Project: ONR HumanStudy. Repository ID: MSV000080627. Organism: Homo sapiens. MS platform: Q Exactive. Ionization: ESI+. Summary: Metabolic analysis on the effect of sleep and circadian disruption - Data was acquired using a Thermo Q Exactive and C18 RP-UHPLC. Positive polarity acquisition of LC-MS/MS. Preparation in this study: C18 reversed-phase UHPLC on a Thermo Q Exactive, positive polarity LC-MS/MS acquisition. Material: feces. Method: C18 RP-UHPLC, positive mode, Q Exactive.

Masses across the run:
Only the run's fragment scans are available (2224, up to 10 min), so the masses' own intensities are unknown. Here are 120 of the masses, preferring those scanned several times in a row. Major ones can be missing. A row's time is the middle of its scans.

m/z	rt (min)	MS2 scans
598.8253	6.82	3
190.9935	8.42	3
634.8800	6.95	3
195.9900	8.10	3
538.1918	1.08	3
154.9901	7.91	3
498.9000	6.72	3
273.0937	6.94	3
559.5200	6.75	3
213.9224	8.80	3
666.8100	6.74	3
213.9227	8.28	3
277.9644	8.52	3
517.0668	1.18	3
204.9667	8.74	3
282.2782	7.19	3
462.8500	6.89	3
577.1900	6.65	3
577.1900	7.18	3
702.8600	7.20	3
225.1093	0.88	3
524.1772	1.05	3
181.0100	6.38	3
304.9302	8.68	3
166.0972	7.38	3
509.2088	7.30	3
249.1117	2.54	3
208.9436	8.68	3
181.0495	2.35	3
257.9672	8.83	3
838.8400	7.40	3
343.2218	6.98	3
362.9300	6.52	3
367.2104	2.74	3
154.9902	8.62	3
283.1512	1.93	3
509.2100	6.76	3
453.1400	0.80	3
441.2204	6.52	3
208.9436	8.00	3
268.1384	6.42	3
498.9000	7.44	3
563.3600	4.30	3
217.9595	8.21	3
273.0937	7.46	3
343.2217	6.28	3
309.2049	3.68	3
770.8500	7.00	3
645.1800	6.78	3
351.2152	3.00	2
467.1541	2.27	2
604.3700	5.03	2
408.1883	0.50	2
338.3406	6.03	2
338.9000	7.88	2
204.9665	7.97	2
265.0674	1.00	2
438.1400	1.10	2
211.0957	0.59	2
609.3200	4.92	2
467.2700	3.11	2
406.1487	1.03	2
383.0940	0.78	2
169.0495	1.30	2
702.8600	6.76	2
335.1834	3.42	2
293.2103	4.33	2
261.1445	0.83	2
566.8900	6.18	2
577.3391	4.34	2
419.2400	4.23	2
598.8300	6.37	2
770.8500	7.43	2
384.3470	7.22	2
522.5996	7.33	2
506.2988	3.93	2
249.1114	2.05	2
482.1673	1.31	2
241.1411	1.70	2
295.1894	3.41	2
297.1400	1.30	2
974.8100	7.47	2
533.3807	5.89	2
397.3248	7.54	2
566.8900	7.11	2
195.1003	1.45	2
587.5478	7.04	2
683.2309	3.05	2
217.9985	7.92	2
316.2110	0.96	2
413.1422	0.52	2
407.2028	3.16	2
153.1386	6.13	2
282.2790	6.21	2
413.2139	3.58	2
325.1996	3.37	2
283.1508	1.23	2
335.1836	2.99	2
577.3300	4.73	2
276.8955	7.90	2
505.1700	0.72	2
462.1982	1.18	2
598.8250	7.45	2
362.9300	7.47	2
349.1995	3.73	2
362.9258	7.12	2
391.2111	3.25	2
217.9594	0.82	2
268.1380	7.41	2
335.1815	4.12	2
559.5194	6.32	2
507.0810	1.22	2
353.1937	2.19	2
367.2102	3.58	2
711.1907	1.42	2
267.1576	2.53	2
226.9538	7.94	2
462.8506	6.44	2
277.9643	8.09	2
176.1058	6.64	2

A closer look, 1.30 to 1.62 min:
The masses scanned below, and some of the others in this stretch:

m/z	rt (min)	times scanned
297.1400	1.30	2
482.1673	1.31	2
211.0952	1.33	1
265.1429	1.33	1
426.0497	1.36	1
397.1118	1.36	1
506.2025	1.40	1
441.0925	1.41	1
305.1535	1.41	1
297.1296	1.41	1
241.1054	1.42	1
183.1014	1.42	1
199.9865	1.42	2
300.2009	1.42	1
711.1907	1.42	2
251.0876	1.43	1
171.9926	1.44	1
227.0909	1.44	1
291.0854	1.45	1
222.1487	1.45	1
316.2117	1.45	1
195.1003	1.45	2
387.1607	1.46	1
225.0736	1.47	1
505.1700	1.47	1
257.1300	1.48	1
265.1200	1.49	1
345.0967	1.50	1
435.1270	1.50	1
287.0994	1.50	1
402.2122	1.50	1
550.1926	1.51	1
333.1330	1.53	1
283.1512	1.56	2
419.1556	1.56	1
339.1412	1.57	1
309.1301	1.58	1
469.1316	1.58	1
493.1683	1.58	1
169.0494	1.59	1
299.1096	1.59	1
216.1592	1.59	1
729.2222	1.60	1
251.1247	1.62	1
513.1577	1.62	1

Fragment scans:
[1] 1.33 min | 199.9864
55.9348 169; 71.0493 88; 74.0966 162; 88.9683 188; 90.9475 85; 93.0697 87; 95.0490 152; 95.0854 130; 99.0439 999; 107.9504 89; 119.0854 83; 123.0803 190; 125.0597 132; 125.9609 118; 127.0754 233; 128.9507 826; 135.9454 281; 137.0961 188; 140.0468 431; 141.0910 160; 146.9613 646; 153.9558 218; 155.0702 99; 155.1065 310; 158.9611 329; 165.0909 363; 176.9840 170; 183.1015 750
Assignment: Probably not a sample metabolite as such: iron adduct ion, FeC5H8N2O3+. Estimated probability 0.95.

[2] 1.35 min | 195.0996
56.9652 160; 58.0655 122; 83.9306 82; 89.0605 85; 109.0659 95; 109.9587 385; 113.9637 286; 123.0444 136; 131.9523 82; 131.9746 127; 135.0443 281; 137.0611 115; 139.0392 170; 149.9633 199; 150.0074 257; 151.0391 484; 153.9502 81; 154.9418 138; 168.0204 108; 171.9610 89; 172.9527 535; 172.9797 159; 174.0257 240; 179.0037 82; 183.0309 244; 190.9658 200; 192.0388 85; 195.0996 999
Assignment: Low-mass fragments fit 89.0605 C4H9O2+, 58.0655 C3H8N+. Possible markers: 89.0605 (polyethylene glycol unit). No formula scored well. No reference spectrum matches.

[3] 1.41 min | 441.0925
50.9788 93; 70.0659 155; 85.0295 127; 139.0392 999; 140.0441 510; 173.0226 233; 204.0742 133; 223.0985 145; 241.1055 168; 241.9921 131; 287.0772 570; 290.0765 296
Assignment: Low-mass fragments fit 140.0441 C5H6N3O2+, 85.0295 C4H5O2+, 70.0659 C4H8N+. Possible markers: 70.0659 (proline immonium). No formula scored well. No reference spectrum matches.

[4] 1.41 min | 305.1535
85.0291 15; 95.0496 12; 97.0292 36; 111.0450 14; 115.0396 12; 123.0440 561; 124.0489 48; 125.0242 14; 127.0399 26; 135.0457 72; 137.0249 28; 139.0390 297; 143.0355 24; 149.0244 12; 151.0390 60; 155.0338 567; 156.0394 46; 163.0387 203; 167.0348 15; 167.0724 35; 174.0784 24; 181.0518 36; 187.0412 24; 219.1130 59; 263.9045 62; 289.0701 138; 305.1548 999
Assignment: Low-mass fragments fit 97.0292 C5H5O2+. Candidate ion formulas, none certain: C13H25N2O4S+ 0.08. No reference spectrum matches.

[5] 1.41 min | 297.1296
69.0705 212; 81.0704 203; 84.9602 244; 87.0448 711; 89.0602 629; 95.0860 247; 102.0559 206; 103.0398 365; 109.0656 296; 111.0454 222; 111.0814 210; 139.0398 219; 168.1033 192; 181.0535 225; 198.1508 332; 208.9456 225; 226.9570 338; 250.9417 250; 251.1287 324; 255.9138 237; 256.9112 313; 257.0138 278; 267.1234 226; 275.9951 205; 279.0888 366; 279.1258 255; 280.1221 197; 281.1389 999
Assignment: Low-mass fragments fit 111.0814 C7H11O+, 109.0656 C7H9O+, 102.0559 C4H8NO2+, 95.0860 C7H11+, 89.0602 C4H9O2+, 87.0448 C4H7O2+, 81.0704 C6H9+, 69.0705 C5H9+. Possible markers: 89.0602 (polyethylene glycol unit). No formula scored well. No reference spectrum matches.

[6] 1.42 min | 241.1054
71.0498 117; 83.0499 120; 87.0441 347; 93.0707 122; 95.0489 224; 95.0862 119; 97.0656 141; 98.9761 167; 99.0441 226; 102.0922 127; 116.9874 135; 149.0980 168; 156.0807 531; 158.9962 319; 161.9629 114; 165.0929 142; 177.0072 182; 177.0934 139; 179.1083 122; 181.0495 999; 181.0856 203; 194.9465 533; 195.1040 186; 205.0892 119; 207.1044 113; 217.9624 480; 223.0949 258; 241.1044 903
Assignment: Losses from the precursor: H2O to 223.0949, C2H4O2 to 181.0856, C6H10O4 to 95.0489. Low-mass fragments fit 102.0922 C5H12NO+, 97.0656 C6H9O+, 95.0862 C7H11+, 87.0441 C4H7O2+, 83.0499 C5H7O+, 71.0498 C4H7O+. No formula scored well. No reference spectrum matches.

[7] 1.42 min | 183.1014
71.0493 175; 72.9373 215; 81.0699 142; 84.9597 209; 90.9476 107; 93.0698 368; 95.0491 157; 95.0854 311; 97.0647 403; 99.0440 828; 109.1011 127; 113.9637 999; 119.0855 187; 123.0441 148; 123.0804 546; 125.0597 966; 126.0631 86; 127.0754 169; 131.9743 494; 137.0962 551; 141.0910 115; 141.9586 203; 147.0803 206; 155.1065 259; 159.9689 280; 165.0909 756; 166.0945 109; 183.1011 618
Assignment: Likely formula C10H14O3 ([M+H]+, ion C10H15O3+). Estimated probability 0.84.
Peak assignments:
m/z 71.0493 C4H7O+
m/z 81.0699 C6H9+
m/z 93.0698 C7H9+ (C3H6O3 lost)
m/z 95.0491 C6H7O+ (C4H8O2 lost)
m/z 95.0854 C7H11+ (C3H4O3 lost)
m/z 97.0647 C6H9O+ (C4H6O2 lost)
m/z 99.0440 C5H7O2+ (C5H8O lost)
m/z 109.1011 C8H13+ (C2H2O3 lost)
m/z 119.0855 C9H11+ (CH2O2 + H2O lost)
m/z 123.0441 C7H7O2+ (C3H8O lost)
m/z 123.0804 C8H11O+ (C2H4O2 lost)
m/z 125.0597 C7H9O2+ (C3H6O lost)
m/z 127.0754 C7H11O2+ (C3H4O lost)
m/z 137.0962 C9H13O+ (CH2O2 lost)
m/z 141.0910 C8H13O2+ (C2H2O lost)
m/z 147.0803 C10H11O+ (2 H2O lost)
m/z 155.1065 C9H15O2+ (CO lost)
m/z 165.0909 C10H13O2+ (H2O lost)
m/z 183.1011 C10H15O3+ (precursor)

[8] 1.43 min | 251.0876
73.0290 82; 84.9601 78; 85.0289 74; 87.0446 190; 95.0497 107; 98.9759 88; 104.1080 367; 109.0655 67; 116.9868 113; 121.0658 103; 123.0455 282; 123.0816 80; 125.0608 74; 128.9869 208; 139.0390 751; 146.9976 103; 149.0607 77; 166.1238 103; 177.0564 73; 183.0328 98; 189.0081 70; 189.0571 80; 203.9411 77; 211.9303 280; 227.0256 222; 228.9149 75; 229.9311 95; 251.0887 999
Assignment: Low-mass fragments fit 125.0608 C7H9O2+, 123.0816 C8H11O+, 121.0658 C8H9O+, 87.0446 C4H7O2+, 85.0289 C4H5O2+, 73.0290 C3H5O2+. No formula scored well. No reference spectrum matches.

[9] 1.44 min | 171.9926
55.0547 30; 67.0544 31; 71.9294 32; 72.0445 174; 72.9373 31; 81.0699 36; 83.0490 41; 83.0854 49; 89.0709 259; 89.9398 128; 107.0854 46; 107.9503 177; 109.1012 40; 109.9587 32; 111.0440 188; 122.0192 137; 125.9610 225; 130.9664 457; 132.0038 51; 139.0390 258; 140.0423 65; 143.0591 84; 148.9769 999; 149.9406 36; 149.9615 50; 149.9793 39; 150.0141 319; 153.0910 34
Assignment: Likely inorganic or metal-containing ion. A better scan would help confirm this. Estimated probability 0.78.

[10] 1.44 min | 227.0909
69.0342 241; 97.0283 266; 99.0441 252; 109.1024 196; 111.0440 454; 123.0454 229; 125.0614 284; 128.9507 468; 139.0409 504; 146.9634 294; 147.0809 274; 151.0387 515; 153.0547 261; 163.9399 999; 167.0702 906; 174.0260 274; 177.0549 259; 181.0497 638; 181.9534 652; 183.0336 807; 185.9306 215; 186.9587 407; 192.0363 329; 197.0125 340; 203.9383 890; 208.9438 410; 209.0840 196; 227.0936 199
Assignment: Ion formula probably C11H15O5+.

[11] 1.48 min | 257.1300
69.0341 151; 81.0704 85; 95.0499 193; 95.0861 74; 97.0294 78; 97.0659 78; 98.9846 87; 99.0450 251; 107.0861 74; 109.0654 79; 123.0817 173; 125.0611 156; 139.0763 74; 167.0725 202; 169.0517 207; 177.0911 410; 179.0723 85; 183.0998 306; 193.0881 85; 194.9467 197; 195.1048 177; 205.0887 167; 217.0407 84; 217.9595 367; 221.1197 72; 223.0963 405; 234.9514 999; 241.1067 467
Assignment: Low-mass fragments fit 109.0654 C7H9O+, 107.0861 C8H11+, 99.0450 C5H7O2+, 97.0659 C6H9O+, 97.0294 C5H5O2+, 95.0861 C7H11+, 95.0499 C6H7O+, 81.0704 C6H9+. No formula scored well. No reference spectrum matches.

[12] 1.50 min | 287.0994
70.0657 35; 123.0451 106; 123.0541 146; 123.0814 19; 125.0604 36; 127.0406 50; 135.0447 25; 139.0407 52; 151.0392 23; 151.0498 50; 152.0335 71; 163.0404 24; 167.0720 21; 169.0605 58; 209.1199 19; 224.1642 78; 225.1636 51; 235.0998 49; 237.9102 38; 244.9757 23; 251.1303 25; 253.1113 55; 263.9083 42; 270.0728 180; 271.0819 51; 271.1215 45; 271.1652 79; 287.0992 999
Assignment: [M+Na]+ of C13H16N2O4; best candidate, uncertain: Phenylacetylglutamine, NC(=O)CCC(NC(=O)Cc1ccccc1)C(=O)O. Estimated probability 0.58. Likely class: Carboxylic acids and derivatives.
Ranked candidates for C13H16N2O4 [M+Na]+:
0.58 Phenylacetylglutamine, NC(=O)CCC(NC(=O)Cc1ccccc1)C(=O)O
0.42 none of these
Peak assignments:
m/z 70.0657 C4H8N+
m/z 123.0451 C7H7O2+
m/z 123.0541 C6H7N2O+
m/z 123.0814 C8H11O+
m/z 127.0406 C9H5N+•
m/z 135.0447 C8H7O2+
m/z 151.0392 C8H7O3+
m/z 151.0498 C7H7N2O2+
m/z 152.0335 C7H6NO3+
m/z 167.0720 C12H9N+•
m/z 169.0605 C7H9N2O3+
m/z 270.0728 C13H13NNaO4+ (NH3 lost)
m/z 271.0819 C13H14NNaO4+•
m/z 287.0992 C13H16N2NaO4+ (precursor)

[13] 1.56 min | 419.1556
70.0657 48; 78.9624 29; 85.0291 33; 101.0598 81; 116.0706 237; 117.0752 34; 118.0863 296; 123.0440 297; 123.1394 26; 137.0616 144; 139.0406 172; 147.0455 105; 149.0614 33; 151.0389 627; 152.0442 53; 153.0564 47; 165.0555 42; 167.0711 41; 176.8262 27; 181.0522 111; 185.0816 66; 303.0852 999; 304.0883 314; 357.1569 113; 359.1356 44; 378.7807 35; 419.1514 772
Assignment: Low-mass fragments fit 118.0863 C5H12NO2+, 116.0706 C5H10NO2+. No formula scored well. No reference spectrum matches.

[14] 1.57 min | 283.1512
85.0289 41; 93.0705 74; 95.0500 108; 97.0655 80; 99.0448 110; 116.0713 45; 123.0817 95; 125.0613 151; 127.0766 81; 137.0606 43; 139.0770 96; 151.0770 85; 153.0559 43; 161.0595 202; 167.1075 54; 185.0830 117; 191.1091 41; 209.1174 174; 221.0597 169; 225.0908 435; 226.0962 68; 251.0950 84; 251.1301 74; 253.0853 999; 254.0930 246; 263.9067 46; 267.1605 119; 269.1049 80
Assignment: Ion formula probably C13H24NaO5+. A better scan would help confirm this. Some main peaks are unassigned, so the spectrum may be mixed.

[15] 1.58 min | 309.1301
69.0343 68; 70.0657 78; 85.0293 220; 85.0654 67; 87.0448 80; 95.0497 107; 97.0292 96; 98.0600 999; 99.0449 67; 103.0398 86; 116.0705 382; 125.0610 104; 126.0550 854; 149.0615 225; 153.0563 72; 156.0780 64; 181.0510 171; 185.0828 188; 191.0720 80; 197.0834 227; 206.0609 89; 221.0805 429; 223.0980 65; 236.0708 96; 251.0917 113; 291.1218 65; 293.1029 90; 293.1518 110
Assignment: Low-mass fragments fit 116.0705 C5H10NO2+, 99.0449 C5H7O2+, 97.0292 C5H5O2+, 87.0448 C4H7O2+, 85.0654 C5H9O+, 85.0293 C4H5O2+, 70.0657 C4H8N+, 69.0343 C4H5O+. No formula scored well. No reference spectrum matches.

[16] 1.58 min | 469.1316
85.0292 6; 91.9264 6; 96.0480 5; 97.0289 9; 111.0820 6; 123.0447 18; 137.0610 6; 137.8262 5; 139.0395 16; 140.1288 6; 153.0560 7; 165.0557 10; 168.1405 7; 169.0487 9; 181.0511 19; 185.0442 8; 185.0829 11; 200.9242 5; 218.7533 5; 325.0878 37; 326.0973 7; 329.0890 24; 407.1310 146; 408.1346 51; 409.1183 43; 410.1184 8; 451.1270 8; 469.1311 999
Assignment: [M+Na]+ of C19H26O12; a weak lead is COc1cc(OC2OC(COC(=O)CC(C)(O)CC(=O)O)C(O)C(O)C2O)ccc1O or something close to it. Estimated probability 0.51.
Peak assignments:
m/z 85.0292 C4H5O2+
m/z 97.0289 C5H5O2+
m/z 123.0447 C7H7O2+
m/z 139.0395 C7H7O3+
m/z 165.0557 C9H9O3+
m/z 169.0487 C8H9O4+
m/z 185.0442 C8H9O5+
m/z 325.0878 C13H18NaO8+
m/z 329.0890 C14H17O9+
m/z 407.1310 C18H24NaO9+ (CH2O3 lost)
m/z 469.1311 C19H26NaO12+ (precursor)

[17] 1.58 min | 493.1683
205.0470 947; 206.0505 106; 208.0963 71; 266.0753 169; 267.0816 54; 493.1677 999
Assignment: Likely formula C22H30O11 ([M+Na]+, ion C22H30NaO11+). A better scan would help confirm this. Estimated probability 0.91.
Ranked candidates for C22H30O11 [M+Na]+:
0.16 COc1cc(C(O)C(CO)Oc2c(OC)cc(C(O)C(O)CO)cc2OC)cc(OC)c1O (in silico)
0.84 none of these
Peak assignments:
m/z 205.0470 C9H10NaO4+
m/z 266.0753 C11H15NaO6+•
m/z 493.1677 C22H30NaO11+ (precursor)

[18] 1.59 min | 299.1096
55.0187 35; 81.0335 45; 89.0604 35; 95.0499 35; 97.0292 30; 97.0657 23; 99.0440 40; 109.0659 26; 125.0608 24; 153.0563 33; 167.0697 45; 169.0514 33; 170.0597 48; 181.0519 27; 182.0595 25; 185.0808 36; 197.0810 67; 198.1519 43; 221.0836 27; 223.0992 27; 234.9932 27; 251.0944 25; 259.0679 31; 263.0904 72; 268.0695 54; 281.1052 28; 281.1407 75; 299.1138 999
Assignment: Low-mass fragments fit 125.0608 C7H9O2+, 109.0659 C7H9O+, 97.0657 C6H9O+, 97.0292 C5H5O2+, 95.0499 C6H7O+, 89.0604 C4H9O2+, 55.0187 C3H3O+. Possible markers: 89.0604 (polyethylene glycol unit). No formula scored well. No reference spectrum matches.

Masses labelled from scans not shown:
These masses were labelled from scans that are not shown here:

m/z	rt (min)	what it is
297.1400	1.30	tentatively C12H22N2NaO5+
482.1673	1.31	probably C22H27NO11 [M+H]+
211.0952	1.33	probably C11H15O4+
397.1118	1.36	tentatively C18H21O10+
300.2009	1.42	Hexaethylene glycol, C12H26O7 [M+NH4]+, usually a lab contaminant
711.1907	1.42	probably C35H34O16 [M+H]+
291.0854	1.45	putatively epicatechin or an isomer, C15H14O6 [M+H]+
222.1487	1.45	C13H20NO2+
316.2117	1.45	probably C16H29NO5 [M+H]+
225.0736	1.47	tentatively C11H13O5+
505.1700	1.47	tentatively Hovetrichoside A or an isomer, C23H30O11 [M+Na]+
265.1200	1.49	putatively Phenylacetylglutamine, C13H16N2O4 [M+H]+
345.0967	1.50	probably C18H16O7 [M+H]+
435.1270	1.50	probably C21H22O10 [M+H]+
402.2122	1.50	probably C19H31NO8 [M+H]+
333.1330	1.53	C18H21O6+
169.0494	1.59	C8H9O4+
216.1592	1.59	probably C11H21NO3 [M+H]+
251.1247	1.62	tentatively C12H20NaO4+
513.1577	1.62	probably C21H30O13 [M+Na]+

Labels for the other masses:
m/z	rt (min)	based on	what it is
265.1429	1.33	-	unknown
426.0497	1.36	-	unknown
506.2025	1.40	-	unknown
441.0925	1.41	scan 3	unknown
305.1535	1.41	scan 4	unknown
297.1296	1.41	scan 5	unknown
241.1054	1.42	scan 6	unknown
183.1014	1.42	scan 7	probably C10H14O3 [M+H]+
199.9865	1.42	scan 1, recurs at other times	probably an iron adduct ion (perhaps background, or a peak's tail)
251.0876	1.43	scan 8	unknown
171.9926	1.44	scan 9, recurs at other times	probably an inorganic or metal-containing ion (perhaps background, or a peak's tail)
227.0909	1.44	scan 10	tentatively C11H15O5+
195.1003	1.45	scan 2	unknown
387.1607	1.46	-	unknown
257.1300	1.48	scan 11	unknown
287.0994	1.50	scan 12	tentatively Phenylacetylglutamine, C13H16N2O4 [M+Na]+
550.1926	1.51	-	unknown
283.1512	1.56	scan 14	tentatively C13H24NaO5+ (the spectrum may be mixed)
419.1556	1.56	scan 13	unknown
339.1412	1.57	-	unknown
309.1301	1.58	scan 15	unknown
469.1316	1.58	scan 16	tentatively COc1cc(OC2OC(COC(=O)CC(C)(O)CC(=O)O)C(O)C(O)C2O)ccc1O or an isomer, C19H26O12 [M+Na]+
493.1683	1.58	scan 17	probably C22H30O11 [M+Na]+
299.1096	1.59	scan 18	unknown
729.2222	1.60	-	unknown